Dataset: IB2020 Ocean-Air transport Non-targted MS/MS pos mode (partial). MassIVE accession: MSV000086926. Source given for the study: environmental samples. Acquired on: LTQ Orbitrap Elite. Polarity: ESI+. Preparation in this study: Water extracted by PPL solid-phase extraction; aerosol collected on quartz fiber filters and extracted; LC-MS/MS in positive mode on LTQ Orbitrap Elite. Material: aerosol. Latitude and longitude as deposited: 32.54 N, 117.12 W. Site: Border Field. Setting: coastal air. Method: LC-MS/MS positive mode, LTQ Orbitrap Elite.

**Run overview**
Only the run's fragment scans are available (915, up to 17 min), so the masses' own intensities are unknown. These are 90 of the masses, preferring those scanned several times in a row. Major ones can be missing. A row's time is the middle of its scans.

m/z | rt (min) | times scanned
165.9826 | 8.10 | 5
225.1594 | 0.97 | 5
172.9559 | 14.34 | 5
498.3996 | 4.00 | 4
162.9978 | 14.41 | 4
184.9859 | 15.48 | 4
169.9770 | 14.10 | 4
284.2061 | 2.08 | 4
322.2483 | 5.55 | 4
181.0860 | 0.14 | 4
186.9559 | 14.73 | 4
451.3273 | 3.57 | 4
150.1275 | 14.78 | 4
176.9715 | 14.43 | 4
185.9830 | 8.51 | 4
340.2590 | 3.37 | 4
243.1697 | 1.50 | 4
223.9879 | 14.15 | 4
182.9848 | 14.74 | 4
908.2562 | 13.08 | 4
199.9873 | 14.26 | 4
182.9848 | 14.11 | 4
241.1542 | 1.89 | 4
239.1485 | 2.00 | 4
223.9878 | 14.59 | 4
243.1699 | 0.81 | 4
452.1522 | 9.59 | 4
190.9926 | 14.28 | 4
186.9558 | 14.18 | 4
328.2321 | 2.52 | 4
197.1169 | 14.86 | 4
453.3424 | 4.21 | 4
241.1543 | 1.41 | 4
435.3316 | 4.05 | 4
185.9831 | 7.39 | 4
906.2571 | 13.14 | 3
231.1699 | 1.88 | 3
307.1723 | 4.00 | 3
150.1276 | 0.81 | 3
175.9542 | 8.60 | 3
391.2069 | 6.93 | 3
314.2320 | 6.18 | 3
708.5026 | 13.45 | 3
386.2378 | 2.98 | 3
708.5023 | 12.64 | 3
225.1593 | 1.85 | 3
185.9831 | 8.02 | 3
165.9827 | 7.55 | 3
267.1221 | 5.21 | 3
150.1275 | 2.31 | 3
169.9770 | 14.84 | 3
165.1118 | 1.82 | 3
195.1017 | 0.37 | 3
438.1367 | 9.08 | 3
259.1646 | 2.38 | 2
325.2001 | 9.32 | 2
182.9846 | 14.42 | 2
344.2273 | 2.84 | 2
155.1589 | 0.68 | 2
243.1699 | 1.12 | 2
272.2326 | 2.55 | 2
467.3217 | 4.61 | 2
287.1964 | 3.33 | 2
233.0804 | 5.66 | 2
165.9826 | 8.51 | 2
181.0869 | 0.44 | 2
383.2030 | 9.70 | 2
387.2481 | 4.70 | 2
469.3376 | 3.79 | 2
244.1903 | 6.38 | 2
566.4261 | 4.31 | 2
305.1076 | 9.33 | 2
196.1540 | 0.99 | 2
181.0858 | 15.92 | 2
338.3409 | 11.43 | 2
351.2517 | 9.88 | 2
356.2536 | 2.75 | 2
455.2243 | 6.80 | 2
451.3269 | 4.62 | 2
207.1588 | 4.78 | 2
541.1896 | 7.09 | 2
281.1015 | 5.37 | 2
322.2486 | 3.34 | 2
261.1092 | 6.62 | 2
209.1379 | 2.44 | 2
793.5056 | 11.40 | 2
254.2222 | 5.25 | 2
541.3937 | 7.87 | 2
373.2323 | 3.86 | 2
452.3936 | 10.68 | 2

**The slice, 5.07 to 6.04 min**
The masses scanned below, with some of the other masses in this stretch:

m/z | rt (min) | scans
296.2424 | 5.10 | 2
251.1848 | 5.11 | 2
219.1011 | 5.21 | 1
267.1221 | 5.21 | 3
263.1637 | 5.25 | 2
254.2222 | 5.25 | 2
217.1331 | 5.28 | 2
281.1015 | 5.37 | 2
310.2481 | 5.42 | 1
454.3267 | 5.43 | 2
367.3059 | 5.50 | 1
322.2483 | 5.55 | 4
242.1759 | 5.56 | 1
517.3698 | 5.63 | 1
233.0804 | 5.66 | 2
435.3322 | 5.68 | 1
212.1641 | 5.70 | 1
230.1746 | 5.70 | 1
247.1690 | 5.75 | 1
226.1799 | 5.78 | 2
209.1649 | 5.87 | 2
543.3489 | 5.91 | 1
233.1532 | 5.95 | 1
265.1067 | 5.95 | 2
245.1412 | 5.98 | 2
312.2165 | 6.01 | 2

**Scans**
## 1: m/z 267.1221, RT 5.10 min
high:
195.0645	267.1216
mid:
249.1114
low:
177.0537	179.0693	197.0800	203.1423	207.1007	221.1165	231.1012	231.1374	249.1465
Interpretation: Composition C14H19O5+; not identified further.
Peak assignments:
  177.0537 = C10H9O3+ (C4H10O2 lost)
  195.0645 = C10H11O4+ (C4H8O lost)
  197.0800 = C10H13O4+ (C4H6O lost)
  207.1007 = C12H15O3+ (C2H4O2 lost)
  221.1165 = C13H17O3+ (CH2O2 lost)
  249.1114 = C14H17O4+ (H2O lost)
  267.1216 = C14H19O5+ (precursor)

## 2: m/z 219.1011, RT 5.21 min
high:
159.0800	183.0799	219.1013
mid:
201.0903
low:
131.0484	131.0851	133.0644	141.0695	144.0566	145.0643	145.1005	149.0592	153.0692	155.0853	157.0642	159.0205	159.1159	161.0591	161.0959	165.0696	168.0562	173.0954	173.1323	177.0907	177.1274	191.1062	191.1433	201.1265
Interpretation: Likely formula C13H14O3 ([M+H]+, ion C13H15O3+).
Peak assignments:
  131.0484 = C9H7O+ (C4H8O2 lost)
  131.0851 = C10H11+ (C3H4O3 lost)
  133.0644 = C9H9O+ (C4H6O2 lost)
  141.0695 = C11H9+ (C2H6O3 lost)
  144.0566 = C10H8O+•
  145.0643 = C10H9O+ (C3H6O2 lost)
  145.1005 = C11H13+ (C2H2O3 lost)
  149.0592 = C9H9O2+ (C4H6O lost)
  153.0692 = C12H9+
  155.0853 = C12H11+ (CH2O2 + H2O lost)
  157.0642 = C11H9O+ (C2H6O2 lost)
  159.0800 = C11H11O+ (C2H4O2 lost)
  161.0591 = C10H9O2+ (C3H6O lost)
  161.0959 = C11H13O+ (C2H2O2 lost)
  165.0696 = C13H9+ (3 H2O lost)
  168.0562 = C12H8O+•
  173.0954 = C12H13O+ (CH2O2 lost)
  177.0907 = C11H13O2+ (C2H2O lost)
  183.0799 = C13H11O+ (2 H2O lost)
  191.1062 = C12H15O2+ (CO lost)
  201.0903 = C13H13O2+ (H2O lost)
  219.1013 = C13H15O3+ (precursor)
Candidates for C13H14O3 [M+H]+, with the chance of each:
  0.14 Bitalin a, C=C(CO)C1Cc2cc(C(C)=O)ccc2O1
  0.86 not listed

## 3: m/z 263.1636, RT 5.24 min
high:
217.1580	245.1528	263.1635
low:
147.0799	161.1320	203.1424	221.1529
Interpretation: Likely formula C16H22O3 ([M+H]+, ion C16H23O3+).
Peak assignments:
  147.0799 = C10H11O+
  161.1320 = C12H17+
  203.1424 = C14H19O+ (C2H4O2 lost)
  217.1580 = C15H21O+ (CH2O2 lost)
  221.1529 = C14H21O2+ (C2H2O lost)
  245.1528 = C16H21O2+ (H2O lost)
  263.1635 = C16H23O3+ (precursor)

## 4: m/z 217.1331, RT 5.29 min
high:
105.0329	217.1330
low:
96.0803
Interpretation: Likely formula C13H16N2O ([M+H]+, ion C13H17N2O+).
Peak assignments:
  105.0329 = C7H5O+
  217.1330 = C13H17N2O+ (precursor)
Candidates for C13H16N2O [M+H]+, with the chance of each:
  0.19 N-(3,4,5,6-tetrahydro-2H-azepin-7-yl)benzamide, O=C(NC1=NCCCCC1)c1ccccc1
  0.04 N-(1-methylpiperidin-2-ylidene)benzamide, CN1CCCCC1=NC(=O)c1ccccc1
  0.77 not listed

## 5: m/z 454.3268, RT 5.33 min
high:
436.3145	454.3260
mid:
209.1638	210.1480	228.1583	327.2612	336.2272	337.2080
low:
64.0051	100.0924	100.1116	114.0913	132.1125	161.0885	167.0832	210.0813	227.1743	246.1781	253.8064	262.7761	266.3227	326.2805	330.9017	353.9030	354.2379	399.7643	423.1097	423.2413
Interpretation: Likely formula C24H43N3O5 ([M+H]+, ion C24H44N3O5+).
Peak assignments:
  100.1116 = C6H14N+
  114.0913 = C6H12NO+
  209.1638 = C12H21N2O+
  210.1480 = C12H20NO2+
  227.1743 = C12H23N2O2+
  228.1583 = C12H22NO3+
  336.2272 = C18H30N3O3+
  436.3145 = C24H42N3O4+ (H2O lost)
  454.3260 = C24H44N3O5+ (precursor)

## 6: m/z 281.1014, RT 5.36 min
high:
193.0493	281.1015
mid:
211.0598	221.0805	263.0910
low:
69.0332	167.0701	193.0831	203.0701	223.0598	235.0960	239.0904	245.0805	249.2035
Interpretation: Likely formula C14H16O6 ([M+H]+, ion C14H17O6+).
Peak assignments:
  69.0332 = C4H5O+
  193.0493 = C10H9O4+ (C4H8O2 lost)
  203.0701 = C12H11O3+ (C2H6O3 lost)
  211.0598 = C10H11O5+ (C4H6O lost)
  221.0805 = C12H13O4+ (C2H4O2 lost)
  235.0960 = C13H15O4+ (CH2O2 lost)
  239.0904 = C12H15O5+ (C2H2O lost)
  245.0805 = C14H13O4+ (2 H2O lost)
  263.0910 = C14H15O5+ (H2O lost)
  281.1015 = C14H17O6+ (precursor)

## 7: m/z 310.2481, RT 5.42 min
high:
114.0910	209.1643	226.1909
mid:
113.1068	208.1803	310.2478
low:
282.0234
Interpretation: Likely formula C17H31N3O2 ([M+H]+, ion C17H32N3O2+).
Peak assignments:
  113.1068 = C6H13N2+
  114.0910 = C6H12NO+
  208.1803 = C12H22N3+
  209.1643 = C12H21N2O+
  226.1909 = C12H24N3O+ (C5H8O lost)
  310.2478 = C17H32N3O2+ (precursor)

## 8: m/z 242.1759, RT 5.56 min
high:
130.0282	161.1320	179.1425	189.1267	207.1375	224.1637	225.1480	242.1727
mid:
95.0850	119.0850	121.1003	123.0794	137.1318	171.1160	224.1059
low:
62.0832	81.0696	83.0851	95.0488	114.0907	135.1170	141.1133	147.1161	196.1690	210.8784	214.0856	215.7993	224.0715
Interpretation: Fragments with one fitting formula: 171.1160 C13H15+, 137.1318 C10H17+, 121.1003 C9H13+, 95.0850 C7H11+, 83.0851 C6H11+, 81.0696 C6H9+.

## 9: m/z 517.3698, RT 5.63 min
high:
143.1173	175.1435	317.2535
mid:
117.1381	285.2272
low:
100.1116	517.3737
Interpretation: Likely formula C24H48N6O6 ([M+H]+, ion C24H49N6O6+). A better scan would help confirm this.
Peak assignments:
  117.1381 = C6H17N2+
  143.1173 = C7H15N2O+
  175.1435 = C8H19N2O2+
  285.2272 = C14H29N4O2+
  317.2535 = C15H33N4O3+
  517.3737 = C24H49N6O6+ (precursor)
Candidates for C24H48N6O6 [M+H]+, with the chance of each:
  0.15 COC(=O)NCCCCCCNC(=O)NCCCCCCNC(=O)NCCCCCCNC(=O)OC (in silico)
  0.85 not listed

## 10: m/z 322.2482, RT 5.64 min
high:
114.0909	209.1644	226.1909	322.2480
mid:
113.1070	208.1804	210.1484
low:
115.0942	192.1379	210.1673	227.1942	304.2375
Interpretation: Tentative composition C18H32N3O2+.
Peak assignments:
  113.1070 = C6H13N2+
  114.0909 = C6H12NO+
  208.1804 = C12H22N3+
  209.1644 = C12H21N2O+
  210.1484 = C12H20NO2+
  226.1909 = C12H24N3O+ (C6H8O lost)
  304.2375 = C18H30N3O+ (H2O lost)
  322.2480 = C18H32N3O2+ (precursor)

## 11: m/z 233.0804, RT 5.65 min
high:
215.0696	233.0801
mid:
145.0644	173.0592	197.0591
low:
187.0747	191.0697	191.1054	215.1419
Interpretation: Composition C13H13O4+; not identified further.
Peak assignments:
  145.0644 = C10H9O+ (C3H4O3 lost)
  173.0592 = C11H9O2+ (C2H4O2 lost)
  187.0747 = C12H11O2+ (CH2O2 lost)
  191.0697 = C11H11O3+ (C2H2O lost)
  197.0591 = C13H9O2+ (2 H2O lost)
  215.0696 = C13H11O3+ (H2O lost)
  233.0801 = C13H13O4+ (precursor)

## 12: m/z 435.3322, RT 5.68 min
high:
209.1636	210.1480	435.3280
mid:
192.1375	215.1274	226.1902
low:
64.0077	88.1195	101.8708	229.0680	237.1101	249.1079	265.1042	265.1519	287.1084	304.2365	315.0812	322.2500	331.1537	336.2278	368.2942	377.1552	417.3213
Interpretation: Ranked ion formulas (unconfirmed): C24H43N4O3+ 0.81. Top candidate: [M+H]+ of C24H42N4O3. If C24H43N4O3+: fragments: 417.3213 C24H41N4O2+, 336.2278 C18H30N3O3+, 226.1902 C12H24N3O+, 215.1274 C12H15N4+, 210.1480 C12H20NO2+, 209.1636 C12H21N2O+, 192.1375 C12H18NO+.

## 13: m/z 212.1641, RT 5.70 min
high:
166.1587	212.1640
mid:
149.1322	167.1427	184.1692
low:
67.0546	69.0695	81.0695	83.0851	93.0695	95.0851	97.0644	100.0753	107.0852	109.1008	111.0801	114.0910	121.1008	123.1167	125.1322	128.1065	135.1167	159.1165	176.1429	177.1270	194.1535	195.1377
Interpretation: Composition C12H22NO2+; not identified further.
Peak assignments:
  69.0695 = C5H9+
  81.0695 = C6H9+
  83.0851 = C6H11+
  93.0695 = C7H9+
  95.0851 = C7H11+
  97.0644 = C6H9O+
  100.0753 = C5H10NO+
  107.0852 = C8H11+
  109.1008 = C8H13+
  111.0801 = C7H11O+
  114.0910 = C6H12NO+ (C6H10O lost)
  121.1008 = C9H13+ (C3H9NO2 lost)
  125.1322 = C9H17+ (C3H5NO2 lost)
  128.1065 = C7H14NO+ (C5H8O lost)
  135.1167 = C10H15+ (C2H7NO2 lost)
  149.1322 = C11H17+ (CH5NO2 lost)
  159.1165 = C12H15+ (2 H2O + NH3 lost)
  166.1587 = C11H20N+ (CH2O2 lost)
  167.1427 = C11H19O+ (CH3NO lost)
  177.1270 = C12H17O+ (H2O + NH3 lost)
  184.1692 = C11H22NO+ (CO lost)
  194.1535 = C12H20NO+ (H2O lost)
  195.1377 = C12H19O2+ (NH3 lost)
  212.1640 = C12H22NO2+ (precursor)

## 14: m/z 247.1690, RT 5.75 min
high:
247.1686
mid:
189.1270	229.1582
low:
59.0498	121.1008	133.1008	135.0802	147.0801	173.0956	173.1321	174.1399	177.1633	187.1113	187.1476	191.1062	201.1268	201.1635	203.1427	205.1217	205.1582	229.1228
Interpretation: Composition C16H23O2+; not identified further.
Peak assignments:
  59.0498 = C3H7O+
  121.1008 = C9H13+
  133.1008 = C10H13+
  135.0802 = C9H11O+
  147.0801 = C10H11O+
  173.0956 = C12H13O+ (C4H10O lost)
  173.1321 = C13H17+ (C3H6O2 lost)
  174.1399 = C13H18+•
  177.1633 = C13H21+ (C3H2O2 lost)
  187.1113 = C13H15O+ (C3H8O lost)
  187.1476 = C14H19+ (C2H4O2 lost)
  189.1270 = C13H17O+ (C3H6O lost)
  191.1062 = C12H15O2+ (C4H8 lost)
  201.1635 = C15H21+ (CH2O2 lost)
  203.1427 = C14H19O+ (C2H4O lost)
  205.1217 = C13H17O2+ (C3H6 lost)
  205.1582 = C14H21O+ (C2H2O lost)
  229.1582 = C16H21O+ (H2O lost)
  247.1686 = C16H23O2+ (precursor)

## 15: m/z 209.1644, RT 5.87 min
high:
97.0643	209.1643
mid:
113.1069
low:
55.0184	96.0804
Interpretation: Likely formula C12H20N2O ([M+H]+, ion C12H21N2O+).
Peak assignments:
  96.0804 = C6H10N+
  97.0643 = C6H9O+
  113.1069 = C6H13N2+ (C6H8O lost)
  209.1643 = C12H21N2O+ (precursor)

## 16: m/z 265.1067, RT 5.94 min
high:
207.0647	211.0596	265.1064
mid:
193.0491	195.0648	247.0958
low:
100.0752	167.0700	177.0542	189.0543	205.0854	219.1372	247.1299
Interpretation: Composition C14H17O5+; not identified further.
Peak assignments:
  167.0700 = C9H11O3+ (C5H6O2 lost)
  177.0542 = C10H9O3+ (C4H8O2 lost)
  189.0543 = C11H9O3+ (C3H8O2 lost)
  193.0491 = C10H9O4+ (C4H8O lost)
  195.0648 = C10H11O4+ (C4H6O lost)
  207.0647 = C11H11O4+ (C3H6O lost)
  211.0596 = C10H11O5+ (C4H6 lost)
  247.0958 = C14H15O4+ (H2O lost)
  265.1064 = C14H17O5+ (precursor)

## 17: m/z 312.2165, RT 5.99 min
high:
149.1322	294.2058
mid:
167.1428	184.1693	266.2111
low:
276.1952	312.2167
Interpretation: Composition C17H30NO4+; not identified further.
Peak assignments:
  149.1322 = C11H17+
  167.1428 = C11H19O+
  184.1693 = C11H22NO+
  266.2111 = C16H28NO2+ (CH2O2 lost)
  294.2058 = C17H28NO3+ (H2O lost)
  312.2167 = C17H30NO4+ (precursor)

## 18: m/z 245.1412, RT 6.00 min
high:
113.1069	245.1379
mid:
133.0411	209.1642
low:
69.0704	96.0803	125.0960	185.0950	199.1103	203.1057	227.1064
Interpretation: Neutral losses: HCl to 209.1642. Fragments with one fitting formula: 113.1069 C6H13N2+, 96.0803 C6H10N+, 69.0704 C5H9+.

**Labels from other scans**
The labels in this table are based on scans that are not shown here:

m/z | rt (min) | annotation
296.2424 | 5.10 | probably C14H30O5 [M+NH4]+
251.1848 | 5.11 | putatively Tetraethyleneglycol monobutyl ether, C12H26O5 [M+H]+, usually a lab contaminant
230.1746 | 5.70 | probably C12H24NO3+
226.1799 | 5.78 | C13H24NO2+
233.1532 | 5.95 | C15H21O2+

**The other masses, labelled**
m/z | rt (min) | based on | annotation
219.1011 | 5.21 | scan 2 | probably C13H14O3 [M+H]+
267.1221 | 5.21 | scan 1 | C14H19O5+
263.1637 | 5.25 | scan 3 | probably C16H22O3 [M+H]+
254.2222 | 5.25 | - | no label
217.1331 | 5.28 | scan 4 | probably C13H16N2O [M+H]+
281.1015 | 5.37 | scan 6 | probably C14H16O6 [M+H]+
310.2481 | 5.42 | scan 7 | probably C17H31N3O2 [M+H]+
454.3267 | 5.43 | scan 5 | probably C24H43N3O5 [M+H]+
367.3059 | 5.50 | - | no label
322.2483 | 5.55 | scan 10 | tentatively C18H32N3O2+
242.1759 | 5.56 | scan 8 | no label
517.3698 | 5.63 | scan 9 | probably C24H48N6O6 [M+H]+
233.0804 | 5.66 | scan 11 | C13H13O4+
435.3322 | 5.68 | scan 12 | no label
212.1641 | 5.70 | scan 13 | C12H22NO2+
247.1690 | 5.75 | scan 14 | C16H23O2+
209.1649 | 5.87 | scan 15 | probably C12H20N2O [M+H]+
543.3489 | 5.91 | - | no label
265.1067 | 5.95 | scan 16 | C14H17O5+
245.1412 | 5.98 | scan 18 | no label
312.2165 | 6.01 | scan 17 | C17H30NO4+